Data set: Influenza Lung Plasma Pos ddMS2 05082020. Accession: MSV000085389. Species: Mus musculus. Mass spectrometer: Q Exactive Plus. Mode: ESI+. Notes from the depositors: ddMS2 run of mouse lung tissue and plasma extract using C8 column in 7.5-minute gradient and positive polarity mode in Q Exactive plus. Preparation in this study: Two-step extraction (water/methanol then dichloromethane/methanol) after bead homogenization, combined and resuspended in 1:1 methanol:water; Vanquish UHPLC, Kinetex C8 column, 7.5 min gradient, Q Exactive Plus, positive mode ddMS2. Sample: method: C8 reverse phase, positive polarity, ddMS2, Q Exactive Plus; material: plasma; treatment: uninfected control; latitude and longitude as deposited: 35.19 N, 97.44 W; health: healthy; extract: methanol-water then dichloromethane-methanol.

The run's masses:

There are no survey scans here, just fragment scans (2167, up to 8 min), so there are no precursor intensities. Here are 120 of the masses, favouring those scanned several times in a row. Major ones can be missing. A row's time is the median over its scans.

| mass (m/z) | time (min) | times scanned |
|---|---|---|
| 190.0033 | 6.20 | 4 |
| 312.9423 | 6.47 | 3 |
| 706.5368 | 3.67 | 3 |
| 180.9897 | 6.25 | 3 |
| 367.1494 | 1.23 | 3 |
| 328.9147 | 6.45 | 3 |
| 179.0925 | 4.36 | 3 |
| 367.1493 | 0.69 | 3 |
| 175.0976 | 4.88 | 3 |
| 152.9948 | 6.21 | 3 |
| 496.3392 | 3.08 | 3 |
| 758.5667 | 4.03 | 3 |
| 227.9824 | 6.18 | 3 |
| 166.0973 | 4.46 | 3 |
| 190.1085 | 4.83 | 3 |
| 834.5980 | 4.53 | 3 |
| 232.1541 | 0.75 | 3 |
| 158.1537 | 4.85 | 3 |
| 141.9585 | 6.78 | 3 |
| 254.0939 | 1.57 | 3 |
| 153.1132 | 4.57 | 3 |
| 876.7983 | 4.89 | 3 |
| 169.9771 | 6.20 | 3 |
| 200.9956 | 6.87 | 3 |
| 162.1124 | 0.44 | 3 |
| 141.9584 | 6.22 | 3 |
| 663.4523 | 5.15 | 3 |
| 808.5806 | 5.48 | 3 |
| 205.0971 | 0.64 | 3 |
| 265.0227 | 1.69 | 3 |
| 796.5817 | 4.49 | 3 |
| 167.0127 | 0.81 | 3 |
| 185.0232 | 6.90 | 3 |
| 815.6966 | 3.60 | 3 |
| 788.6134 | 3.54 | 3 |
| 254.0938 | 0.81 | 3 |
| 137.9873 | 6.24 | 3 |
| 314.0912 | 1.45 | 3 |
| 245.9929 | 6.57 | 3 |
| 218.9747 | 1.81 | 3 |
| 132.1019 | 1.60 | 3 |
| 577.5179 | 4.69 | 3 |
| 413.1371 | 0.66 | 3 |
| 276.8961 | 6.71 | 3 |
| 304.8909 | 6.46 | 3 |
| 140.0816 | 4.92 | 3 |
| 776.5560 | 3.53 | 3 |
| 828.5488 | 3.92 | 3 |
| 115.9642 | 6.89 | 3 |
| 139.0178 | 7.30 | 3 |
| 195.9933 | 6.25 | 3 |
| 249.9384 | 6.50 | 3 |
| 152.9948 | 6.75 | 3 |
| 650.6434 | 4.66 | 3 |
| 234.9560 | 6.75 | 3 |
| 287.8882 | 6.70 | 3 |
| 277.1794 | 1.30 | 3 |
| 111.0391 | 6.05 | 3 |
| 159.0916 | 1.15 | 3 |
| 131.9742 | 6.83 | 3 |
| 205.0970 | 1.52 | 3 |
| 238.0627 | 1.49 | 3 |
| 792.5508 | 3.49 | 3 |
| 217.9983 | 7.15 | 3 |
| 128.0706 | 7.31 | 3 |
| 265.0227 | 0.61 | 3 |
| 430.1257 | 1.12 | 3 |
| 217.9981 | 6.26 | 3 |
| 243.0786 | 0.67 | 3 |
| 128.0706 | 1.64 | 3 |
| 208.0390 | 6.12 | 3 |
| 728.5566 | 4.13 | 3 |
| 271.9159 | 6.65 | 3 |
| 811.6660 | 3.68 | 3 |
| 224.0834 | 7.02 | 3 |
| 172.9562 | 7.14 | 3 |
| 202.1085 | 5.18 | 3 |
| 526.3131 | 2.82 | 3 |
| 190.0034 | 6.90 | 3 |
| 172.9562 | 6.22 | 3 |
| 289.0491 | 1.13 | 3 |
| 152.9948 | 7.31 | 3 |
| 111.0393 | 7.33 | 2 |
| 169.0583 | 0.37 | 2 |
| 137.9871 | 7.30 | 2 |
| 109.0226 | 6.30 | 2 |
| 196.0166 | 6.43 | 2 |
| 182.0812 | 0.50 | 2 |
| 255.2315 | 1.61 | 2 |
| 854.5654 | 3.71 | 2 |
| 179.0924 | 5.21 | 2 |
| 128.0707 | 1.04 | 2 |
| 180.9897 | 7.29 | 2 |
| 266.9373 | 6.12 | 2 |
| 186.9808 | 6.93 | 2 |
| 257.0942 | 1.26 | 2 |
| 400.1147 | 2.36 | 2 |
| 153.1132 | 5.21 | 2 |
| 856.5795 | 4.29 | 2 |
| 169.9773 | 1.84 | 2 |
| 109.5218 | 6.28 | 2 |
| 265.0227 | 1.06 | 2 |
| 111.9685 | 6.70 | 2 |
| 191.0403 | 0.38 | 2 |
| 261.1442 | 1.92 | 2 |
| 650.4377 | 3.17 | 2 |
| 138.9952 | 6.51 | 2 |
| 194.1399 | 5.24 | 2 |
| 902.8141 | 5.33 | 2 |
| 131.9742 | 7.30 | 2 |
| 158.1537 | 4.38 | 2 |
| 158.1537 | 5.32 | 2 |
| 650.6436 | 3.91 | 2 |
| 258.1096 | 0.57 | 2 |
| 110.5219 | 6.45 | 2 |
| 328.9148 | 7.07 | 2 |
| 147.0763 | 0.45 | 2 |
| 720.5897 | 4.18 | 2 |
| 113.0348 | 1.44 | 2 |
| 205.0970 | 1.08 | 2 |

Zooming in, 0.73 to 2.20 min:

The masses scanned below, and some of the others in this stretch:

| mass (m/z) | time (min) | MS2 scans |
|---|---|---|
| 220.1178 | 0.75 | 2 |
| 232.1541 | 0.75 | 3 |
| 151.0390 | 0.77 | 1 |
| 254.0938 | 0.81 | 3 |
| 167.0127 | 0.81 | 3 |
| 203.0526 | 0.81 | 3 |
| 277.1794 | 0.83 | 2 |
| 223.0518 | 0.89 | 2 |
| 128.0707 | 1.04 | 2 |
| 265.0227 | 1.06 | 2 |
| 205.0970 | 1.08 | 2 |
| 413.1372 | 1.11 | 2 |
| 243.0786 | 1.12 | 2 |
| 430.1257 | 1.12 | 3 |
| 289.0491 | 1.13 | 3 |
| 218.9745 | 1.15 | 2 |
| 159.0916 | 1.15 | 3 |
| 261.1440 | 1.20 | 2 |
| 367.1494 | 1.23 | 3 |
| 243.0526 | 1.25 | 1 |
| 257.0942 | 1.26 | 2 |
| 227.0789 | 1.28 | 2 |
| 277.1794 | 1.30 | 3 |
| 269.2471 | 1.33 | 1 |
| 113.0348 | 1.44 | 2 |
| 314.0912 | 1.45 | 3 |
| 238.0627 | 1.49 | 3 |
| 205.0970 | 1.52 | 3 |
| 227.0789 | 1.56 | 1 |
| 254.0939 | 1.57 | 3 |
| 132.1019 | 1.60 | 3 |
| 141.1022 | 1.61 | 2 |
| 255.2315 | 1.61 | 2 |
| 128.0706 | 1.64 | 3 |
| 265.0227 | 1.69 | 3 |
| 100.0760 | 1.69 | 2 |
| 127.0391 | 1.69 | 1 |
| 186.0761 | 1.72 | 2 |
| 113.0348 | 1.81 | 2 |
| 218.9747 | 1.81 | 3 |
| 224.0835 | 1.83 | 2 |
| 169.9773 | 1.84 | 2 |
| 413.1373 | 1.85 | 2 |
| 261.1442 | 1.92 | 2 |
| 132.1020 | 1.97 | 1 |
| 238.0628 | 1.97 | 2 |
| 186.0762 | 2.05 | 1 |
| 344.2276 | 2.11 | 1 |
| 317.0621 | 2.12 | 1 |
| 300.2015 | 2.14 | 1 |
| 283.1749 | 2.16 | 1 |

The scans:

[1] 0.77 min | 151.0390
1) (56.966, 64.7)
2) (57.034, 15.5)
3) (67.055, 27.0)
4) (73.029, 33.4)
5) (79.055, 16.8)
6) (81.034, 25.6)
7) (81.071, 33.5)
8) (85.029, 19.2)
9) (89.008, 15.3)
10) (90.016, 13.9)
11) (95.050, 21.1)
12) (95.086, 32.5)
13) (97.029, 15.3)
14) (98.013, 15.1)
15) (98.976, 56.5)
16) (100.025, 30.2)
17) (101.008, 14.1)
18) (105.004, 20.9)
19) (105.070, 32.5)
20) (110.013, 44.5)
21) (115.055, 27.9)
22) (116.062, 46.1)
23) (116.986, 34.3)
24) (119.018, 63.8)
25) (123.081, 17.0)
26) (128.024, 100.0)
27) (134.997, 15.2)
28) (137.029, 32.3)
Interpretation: Small ions: 95.050 C6H7O+, 85.029 C4H5O2+, 81.034 C5H5O+, 73.029 C3H5O2+, 67.055 C5H7+. No confident formula. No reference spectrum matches.

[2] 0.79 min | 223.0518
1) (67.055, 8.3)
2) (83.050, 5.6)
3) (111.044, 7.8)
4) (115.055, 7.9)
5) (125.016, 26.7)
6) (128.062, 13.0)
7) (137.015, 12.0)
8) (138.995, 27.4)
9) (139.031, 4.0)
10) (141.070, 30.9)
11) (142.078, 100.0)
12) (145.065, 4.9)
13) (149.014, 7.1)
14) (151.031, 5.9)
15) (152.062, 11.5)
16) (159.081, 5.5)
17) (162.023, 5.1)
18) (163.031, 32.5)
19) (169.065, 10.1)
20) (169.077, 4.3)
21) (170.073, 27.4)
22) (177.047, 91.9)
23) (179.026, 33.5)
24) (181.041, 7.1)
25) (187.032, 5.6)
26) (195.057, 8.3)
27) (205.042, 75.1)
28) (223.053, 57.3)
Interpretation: Neutral losses: H2O to 205.042, CH2O2 to 177.047, C2H4O2 to 163.031. C12H12ClO2+; most likely C12H11ClO2 as [M+H]+. No structure assigned.
Chance of each structure for C12H11ClO2 [M+H]+:
- 4-(4-chlorophenyl)cyclohexane-1,2-dione, O=C1CCC(c2ccc(Cl)cc2)CC1=O, p=0.06
- 2-(4-chlorophenyl)-4-methyl-2,3-dihydropyran-6-one, CC1=CC(=O)OC(c2ccc(Cl)cc2)C1, p=0.05
- other, p=0.89

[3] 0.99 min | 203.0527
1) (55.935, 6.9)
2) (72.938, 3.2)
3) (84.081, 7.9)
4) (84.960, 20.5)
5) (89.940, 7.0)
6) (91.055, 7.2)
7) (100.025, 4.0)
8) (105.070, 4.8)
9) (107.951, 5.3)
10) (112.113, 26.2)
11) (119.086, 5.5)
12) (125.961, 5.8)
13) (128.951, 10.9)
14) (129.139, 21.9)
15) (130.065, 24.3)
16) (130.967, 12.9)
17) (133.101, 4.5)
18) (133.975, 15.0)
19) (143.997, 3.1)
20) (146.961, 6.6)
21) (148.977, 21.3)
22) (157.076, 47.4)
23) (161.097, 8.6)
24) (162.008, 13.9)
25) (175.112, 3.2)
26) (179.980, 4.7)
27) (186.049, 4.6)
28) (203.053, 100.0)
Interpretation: Small ions: 157.076 C10H9N2+, 130.065 C9H8N+, 105.070 C8H9+, 91.055 C7H7+. Possible markers: 130.065 (indole methylene), 91.055 (benzyl or tropylium). No confident formula. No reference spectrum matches.

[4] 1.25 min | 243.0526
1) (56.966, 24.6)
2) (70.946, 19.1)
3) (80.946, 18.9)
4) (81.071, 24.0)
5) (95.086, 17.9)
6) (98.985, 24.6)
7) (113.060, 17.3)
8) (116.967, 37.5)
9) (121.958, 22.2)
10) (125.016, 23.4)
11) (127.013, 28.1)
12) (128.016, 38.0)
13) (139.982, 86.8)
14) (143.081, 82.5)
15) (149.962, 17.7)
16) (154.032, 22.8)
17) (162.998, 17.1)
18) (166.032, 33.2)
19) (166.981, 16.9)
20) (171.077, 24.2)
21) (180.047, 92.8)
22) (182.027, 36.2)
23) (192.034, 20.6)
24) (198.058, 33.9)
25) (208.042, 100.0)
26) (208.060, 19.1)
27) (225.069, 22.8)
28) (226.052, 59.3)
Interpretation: Best ion formula, uncertain: C11H12KN2O2+. Another ion of the same compound would help confirm this. Some main peaks are unassigned, so the spectrum may be mixed.

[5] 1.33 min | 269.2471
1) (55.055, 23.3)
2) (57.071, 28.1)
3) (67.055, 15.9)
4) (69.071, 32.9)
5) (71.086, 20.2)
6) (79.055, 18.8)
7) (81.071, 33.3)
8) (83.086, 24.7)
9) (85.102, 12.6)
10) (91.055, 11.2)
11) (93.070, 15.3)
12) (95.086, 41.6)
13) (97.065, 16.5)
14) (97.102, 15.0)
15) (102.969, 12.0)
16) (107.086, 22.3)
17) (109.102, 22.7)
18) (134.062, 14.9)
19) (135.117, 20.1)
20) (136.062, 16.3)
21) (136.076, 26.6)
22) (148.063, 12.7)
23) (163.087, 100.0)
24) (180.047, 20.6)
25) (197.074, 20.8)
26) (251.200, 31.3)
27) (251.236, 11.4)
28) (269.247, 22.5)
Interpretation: Ion formula C17H33O2+; adduct and structure open. Likely class: Fatty Acyls.

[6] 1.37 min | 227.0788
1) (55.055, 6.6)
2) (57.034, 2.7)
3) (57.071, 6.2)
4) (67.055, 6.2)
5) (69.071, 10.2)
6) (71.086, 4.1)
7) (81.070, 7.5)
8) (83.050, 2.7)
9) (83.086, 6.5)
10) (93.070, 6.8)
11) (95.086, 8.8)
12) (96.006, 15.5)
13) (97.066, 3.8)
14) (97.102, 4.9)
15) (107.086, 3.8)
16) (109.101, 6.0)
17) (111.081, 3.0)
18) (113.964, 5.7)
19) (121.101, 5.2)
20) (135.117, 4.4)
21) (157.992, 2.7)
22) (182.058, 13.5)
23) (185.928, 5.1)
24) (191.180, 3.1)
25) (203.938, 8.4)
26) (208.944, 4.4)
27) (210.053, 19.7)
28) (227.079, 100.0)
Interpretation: Neutral losses: NH3 to 210.053, CH3NO to 182.058. Likely Tryptophan, NC(Cc1c[nH]c2ccccc12)C(=O)O (C11H12N2O2, [M+Na]+).
Chance of each structure for C11H12N2O2 [M+Na]+:
- Tryptophan, NC(Cc1c[nH]c2ccccc12)C(=O)O, p=0.76
- other, p=0.24

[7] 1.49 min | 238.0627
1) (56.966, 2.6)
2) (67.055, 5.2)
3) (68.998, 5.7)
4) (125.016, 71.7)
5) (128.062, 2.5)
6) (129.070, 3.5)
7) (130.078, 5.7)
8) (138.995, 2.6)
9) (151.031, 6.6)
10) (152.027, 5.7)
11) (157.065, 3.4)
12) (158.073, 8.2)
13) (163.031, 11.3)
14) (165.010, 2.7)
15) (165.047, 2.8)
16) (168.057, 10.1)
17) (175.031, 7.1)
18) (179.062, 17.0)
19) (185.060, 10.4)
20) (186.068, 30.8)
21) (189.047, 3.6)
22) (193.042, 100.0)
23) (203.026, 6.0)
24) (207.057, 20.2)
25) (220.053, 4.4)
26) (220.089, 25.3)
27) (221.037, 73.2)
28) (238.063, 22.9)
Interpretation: Neutral losses: NH3 to 221.037, CH3NO to 193.042, C2H5NO2 to 163.031. C12H13ClNO2+; most likely C12H12ClNO2 as [M+H]+. No structure assigned.
Chance of each structure for C12H12ClNO2 [M+H]+:
- 4-amino-4-(2-chlorophenyl)cyclohexane-1,3-dione, NC1(c2ccccc2Cl)CCC(=O)CC1=O, p=0.26
- 3-amino-3-(2-chlorophenyl)cyclohexane-1,2-dione, NC1(c2ccccc2Cl)CCCC(=O)C1=O (in silico), p=0.05
- other, p=0.69

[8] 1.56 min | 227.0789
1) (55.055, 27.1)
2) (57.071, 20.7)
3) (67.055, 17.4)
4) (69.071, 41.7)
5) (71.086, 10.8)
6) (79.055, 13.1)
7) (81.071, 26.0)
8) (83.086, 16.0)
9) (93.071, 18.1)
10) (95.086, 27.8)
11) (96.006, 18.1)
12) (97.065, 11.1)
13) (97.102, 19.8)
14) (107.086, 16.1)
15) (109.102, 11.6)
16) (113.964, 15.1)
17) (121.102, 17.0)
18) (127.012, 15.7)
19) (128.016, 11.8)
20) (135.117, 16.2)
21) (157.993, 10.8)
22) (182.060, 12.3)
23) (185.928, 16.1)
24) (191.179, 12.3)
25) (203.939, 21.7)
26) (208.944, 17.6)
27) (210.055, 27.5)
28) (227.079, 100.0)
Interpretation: Likely Tryptophan, NC(Cc1c[nH]c2ccccc12)C(=O)O (C11H12N2O2, [M+Na]+).

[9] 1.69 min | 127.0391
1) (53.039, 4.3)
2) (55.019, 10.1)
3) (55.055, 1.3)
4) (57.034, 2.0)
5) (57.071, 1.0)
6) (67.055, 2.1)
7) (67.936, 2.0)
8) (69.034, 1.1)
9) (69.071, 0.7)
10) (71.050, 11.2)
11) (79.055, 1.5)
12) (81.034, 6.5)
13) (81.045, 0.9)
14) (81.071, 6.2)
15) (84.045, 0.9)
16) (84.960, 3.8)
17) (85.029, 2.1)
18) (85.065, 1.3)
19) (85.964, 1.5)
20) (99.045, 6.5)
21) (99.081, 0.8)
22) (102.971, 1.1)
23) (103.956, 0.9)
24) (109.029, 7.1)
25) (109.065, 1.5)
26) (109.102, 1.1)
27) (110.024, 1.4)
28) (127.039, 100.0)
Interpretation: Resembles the [M+H]+ spectrum of 4-Hydroxy-2,5-Dimethylfuran-3(2h)-One (CC1=C(O)C(=O)C(C)O1, m/z 129.0546); the precursor differs by -H2. Formula C6H6O3, [M+H]+. The link is tentative.

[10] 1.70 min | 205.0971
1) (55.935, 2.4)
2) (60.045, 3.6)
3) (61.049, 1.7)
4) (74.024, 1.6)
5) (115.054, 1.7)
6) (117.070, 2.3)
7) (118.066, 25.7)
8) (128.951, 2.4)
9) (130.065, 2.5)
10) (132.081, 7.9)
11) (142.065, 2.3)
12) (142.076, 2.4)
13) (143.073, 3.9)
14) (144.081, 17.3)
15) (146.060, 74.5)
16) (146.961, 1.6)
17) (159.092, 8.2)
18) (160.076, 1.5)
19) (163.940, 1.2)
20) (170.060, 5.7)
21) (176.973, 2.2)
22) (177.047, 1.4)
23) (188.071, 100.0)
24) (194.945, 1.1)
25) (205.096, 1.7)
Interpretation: Comes out with scan 8, and the two masses fit one molecule, C11H12N2O2, as [M+Na]+ there and [M+H]+ here. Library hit: Tryptophan; C11H12N2O2; [M+H]+; NC(Cc1c[nH]c2ccccc12)C(=O)O. Alternative with the same formula: O=C(O)CNCc1c[nH]c2ccccc12. (Indoles and derivatives)

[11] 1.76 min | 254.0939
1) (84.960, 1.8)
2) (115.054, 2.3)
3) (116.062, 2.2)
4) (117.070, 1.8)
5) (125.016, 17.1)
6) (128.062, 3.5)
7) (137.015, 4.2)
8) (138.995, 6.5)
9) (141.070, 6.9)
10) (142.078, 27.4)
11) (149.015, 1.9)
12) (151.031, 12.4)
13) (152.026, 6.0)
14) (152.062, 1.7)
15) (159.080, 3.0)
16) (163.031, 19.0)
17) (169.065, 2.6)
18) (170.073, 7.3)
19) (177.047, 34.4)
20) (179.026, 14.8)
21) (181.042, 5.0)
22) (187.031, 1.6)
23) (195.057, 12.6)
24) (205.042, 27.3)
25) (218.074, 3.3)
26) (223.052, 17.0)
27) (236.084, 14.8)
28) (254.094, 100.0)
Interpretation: C13H17ClNO2+; most likely C13H16ClNO2 as [M+H]+. No structure assigned.
Chance of each structure for C13H16ClNO2 [M+H]+:
- Cyclohexanone, 2-(2-chlorophenyl)-6-hydroxy-2-(methylamino), CNC1(c2ccccc2Cl)CCCC(O)C1=O, p=0.29
- CNC1(c2ccccc2Cl)CCC(O)CC1=O, p=0.18
- 4-Hydroxyketamine, CNC1(c2ccccc2Cl)CC(O)CCC1=O, p=0.13
- other, p=0.40

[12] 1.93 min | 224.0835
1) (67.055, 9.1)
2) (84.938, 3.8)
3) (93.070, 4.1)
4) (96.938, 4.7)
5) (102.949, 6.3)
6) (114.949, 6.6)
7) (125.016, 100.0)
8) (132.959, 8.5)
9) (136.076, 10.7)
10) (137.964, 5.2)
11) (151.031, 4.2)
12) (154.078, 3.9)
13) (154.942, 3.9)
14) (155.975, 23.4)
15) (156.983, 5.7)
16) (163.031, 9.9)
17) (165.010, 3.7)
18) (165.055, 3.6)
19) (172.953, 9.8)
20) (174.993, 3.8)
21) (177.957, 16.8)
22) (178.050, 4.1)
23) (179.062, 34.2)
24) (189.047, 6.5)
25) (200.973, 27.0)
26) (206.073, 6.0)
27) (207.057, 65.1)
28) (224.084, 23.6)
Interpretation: [M+H]+ of C12H14ClNO: Norketamine, NC1(c2ccccc2Cl)CCCCC1=O. Likely class: Benzene and substituted derivatives.
Chance of each structure for C12H14ClNO [M+H]+:
- Norketamine, NC1(c2ccccc2Cl)CCCCC1=O, p=0.97
- other, p=0.03

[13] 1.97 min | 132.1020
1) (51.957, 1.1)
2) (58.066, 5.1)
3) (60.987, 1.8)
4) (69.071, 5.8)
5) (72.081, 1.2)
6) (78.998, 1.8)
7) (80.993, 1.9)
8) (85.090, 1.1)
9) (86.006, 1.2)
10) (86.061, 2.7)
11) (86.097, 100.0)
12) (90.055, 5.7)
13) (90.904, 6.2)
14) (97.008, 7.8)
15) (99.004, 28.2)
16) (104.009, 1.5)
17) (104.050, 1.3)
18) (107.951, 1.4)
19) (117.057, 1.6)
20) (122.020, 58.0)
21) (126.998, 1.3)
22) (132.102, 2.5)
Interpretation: C6H14NO2+; most likely C6H13NO2 as [M+H]+. No structure assigned. Likely class: Carboxylic acids and derivatives.
Chance of each structure for C6H13NO2 [M+H]+:
- Leucine, CC(C)CC(N)C(=O)O, p=0.25
- Isoleucine, CCC(C)C(N)C(=O)O, p=0.13
- Norleucine, CCCCC(N)C(=O)O, p=0.03
- other, p=0.59

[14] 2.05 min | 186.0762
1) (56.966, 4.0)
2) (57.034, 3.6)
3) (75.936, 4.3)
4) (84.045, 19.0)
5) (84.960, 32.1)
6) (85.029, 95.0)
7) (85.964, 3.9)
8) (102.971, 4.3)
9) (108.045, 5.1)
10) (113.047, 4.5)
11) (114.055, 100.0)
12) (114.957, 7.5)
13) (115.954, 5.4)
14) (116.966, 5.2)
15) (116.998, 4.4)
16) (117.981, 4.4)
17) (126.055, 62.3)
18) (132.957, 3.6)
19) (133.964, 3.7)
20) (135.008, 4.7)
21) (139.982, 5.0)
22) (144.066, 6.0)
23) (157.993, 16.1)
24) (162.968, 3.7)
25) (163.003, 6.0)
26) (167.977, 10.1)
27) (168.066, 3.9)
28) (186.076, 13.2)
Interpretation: Ion formula C8H12NO4+; adduct and structure open.

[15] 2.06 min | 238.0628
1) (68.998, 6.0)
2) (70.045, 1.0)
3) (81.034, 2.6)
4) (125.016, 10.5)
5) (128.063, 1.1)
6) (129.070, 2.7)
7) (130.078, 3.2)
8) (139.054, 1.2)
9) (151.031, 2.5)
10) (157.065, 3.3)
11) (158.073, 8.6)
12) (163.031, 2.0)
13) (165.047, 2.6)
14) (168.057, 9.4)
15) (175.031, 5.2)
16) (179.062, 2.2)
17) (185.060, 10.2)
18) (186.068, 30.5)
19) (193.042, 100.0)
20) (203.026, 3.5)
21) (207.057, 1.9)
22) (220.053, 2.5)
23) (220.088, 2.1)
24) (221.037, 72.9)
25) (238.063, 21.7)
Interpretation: Neutral losses: NH3 to 221.037, CH3NO to 193.042. C12H13ClNO2+; most likely C12H12ClNO2 as [M+H]+. No structure assigned.
Chance of each structure for C12H12ClNO2 [M+H]+:
- 4-amino-4-(2-chlorophenyl)cyclohexane-1,3-dione, NC1(c2ccccc2Cl)CCC(=O)CC1=O, p=0.26
- 3-amino-3-(2-chlorophenyl)cyclohexane-1,2-dione, NC1(c2ccccc2Cl)CCCC(=O)C1=O (in silico), p=0.05
- other, p=0.69

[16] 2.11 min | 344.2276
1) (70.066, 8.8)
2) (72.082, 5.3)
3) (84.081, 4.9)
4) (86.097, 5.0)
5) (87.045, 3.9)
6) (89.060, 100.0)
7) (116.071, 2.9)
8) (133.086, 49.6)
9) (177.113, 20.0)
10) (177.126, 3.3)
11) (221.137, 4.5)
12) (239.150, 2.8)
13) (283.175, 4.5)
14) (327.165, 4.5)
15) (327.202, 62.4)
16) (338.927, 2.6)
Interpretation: [M+NH4]+ of C14H30O8: heptaethylene glycol, OCCOCCOCCOCCOCCOCCOCCO. Likely class: Organooxygen compounds.
Chance of each structure for C14H30O8 [M+NH4]+:
- heptaethylene glycol, OCCOCCOCCOCCOCCOCCOCCO, p=0.94
- other, p=0.06

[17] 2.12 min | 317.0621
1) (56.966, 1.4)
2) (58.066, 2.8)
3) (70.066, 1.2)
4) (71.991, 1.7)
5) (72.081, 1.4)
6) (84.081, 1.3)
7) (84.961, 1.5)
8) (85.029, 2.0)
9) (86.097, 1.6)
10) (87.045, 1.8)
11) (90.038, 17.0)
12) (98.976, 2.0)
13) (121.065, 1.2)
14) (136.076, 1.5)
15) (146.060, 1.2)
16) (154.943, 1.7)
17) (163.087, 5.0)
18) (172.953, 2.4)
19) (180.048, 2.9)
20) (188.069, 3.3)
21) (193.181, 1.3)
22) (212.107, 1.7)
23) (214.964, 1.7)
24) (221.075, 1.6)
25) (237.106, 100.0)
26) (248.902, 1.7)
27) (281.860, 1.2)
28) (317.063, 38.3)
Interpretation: Neutral losses: SO3 to 237.106. Candidate ion formulas, none certain: C12H17N2O4S2+, score 0.33. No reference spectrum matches.

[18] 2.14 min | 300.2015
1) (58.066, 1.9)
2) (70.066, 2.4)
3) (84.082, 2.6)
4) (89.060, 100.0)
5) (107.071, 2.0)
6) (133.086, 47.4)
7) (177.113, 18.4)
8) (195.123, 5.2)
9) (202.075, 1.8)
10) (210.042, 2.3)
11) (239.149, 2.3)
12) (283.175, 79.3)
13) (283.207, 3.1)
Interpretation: [M+NH4]+ of C12H26O7: Hexaethylene glycol, OCCOCCOCCOCCOCCOCCO. Likely class: Organooxygen compounds.
Chance of each structure for C12H26O7 [M+NH4]+:
- Hexaethylene glycol, OCCOCCOCCOCCOCCOCCO, p=0.94
- other, p=0.06

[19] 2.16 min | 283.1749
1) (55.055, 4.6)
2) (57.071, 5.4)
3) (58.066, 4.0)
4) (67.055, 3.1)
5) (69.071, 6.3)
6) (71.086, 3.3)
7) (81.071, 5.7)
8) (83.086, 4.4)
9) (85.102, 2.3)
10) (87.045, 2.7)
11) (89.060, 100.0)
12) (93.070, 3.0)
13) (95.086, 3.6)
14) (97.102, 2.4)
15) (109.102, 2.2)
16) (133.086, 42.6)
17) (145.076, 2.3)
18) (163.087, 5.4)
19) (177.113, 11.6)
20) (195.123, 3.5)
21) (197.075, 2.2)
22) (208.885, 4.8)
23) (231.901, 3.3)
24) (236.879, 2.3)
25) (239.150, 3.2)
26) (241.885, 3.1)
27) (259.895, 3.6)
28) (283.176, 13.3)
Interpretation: Appears at about the same time as scan 18, and the two masses fit one molecule, C12H26O7, as [M+NH4]+ there and [M+H]+ here. [M+H]+ of C12H26O7. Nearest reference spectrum Hexaethylene glycol, OCCOCCOCCOCCOCCOCCO; the fit is partial, so an isomer is as likely. Class: Organic oxygen compounds / Organooxygen compounds.

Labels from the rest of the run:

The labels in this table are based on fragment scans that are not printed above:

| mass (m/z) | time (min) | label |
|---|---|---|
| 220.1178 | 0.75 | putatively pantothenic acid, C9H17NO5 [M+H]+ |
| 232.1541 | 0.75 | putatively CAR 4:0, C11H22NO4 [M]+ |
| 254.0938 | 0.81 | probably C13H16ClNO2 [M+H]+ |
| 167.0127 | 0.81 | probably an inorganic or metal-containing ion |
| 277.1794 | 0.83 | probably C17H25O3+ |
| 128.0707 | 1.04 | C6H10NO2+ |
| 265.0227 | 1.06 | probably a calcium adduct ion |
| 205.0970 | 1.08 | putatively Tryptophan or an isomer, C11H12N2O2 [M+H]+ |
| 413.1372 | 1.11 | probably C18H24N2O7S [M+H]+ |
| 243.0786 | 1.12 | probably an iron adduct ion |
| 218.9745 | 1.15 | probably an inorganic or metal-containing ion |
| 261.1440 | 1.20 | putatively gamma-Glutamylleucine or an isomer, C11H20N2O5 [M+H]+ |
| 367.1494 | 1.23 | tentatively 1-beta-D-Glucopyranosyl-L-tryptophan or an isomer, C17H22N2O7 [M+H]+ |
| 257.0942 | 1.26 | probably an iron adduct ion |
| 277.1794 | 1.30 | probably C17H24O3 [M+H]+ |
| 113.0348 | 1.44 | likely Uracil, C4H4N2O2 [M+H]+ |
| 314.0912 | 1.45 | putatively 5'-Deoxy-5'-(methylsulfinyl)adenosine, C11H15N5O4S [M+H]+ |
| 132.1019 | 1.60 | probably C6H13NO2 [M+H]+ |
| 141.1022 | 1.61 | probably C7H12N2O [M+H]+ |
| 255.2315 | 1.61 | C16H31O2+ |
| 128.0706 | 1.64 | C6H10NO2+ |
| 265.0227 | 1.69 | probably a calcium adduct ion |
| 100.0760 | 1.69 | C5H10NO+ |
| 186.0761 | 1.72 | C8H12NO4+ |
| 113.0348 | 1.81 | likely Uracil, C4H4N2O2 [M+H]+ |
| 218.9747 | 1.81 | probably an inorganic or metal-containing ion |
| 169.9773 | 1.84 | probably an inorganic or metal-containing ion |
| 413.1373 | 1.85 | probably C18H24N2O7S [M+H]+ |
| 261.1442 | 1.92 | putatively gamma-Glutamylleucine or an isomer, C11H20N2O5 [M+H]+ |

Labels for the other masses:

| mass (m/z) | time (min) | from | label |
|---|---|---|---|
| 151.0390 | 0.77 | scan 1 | unknown |
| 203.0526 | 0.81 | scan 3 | unknown |
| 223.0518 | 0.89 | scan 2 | probably C12H11ClO2 [M+H]+ |
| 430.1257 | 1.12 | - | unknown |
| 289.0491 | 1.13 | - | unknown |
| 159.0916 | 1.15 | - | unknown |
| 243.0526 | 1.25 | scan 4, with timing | probably [M+K]+ of the molecule that gives 227.0789 (likely Tryptophan) |
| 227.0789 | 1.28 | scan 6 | likely Tryptophan, C11H12N2O2 [M+Na]+ |
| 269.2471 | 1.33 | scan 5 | C17H33O2+ |
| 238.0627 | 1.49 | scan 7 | probably C12H12ClNO2 [M+H]+ |
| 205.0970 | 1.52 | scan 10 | putatively Tryptophan or an isomer, C11H12N2O2 [M+H]+ |
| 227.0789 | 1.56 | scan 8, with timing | probably [M+Na]+ of the molecule that gives 205.0970 (putatively Tryptophan or an isomer) |
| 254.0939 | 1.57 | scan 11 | probably C13H16ClNO2 [M+H]+ |
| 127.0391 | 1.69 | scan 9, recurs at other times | probably C6H6O3 [M+H]+ (perhaps background, or a peak's tail) |
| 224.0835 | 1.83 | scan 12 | Norketamine, C12H14ClNO [M+H]+ |
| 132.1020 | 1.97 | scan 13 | probably C6H13NO2 [M+H]+ |
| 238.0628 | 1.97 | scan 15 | probably C12H12ClNO2 [M+H]+ |
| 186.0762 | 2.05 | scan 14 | C8H12NO4+ |
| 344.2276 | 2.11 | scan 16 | heptaethylene glycol, C14H30O8 [M+NH4]+, usually a lab contaminant |
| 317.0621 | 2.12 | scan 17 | unknown |
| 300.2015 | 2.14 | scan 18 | Hexaethylene glycol, C12H26O7 [M+NH4]+, usually a lab contaminant |
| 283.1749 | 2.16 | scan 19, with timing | probably [M+H]+ of the molecule that gives 300.2015 (Hexaethylene glycol), usually a lab contaminant |

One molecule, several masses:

- At 1.28 min, 2 masses probably come from one molecule, likely Tryptophan (C11H12N2O2): 227.0789 [M+Na]+ and 243.0526 [M+K]+.
- At 1.52 min, 2 masses probably come from one molecule, putatively Tryptophan or an isomer (C11H12N2O2): 205.0970 [M+H]+ and 227.0789 [M+Na]+.
- At 2.14 min, 2 masses probably come from one molecule, Hexaethylene glycol (C12H26O7), usually a lab contaminant: 300.2015 [M+NH4]+ and 283.1749 [M+H]+.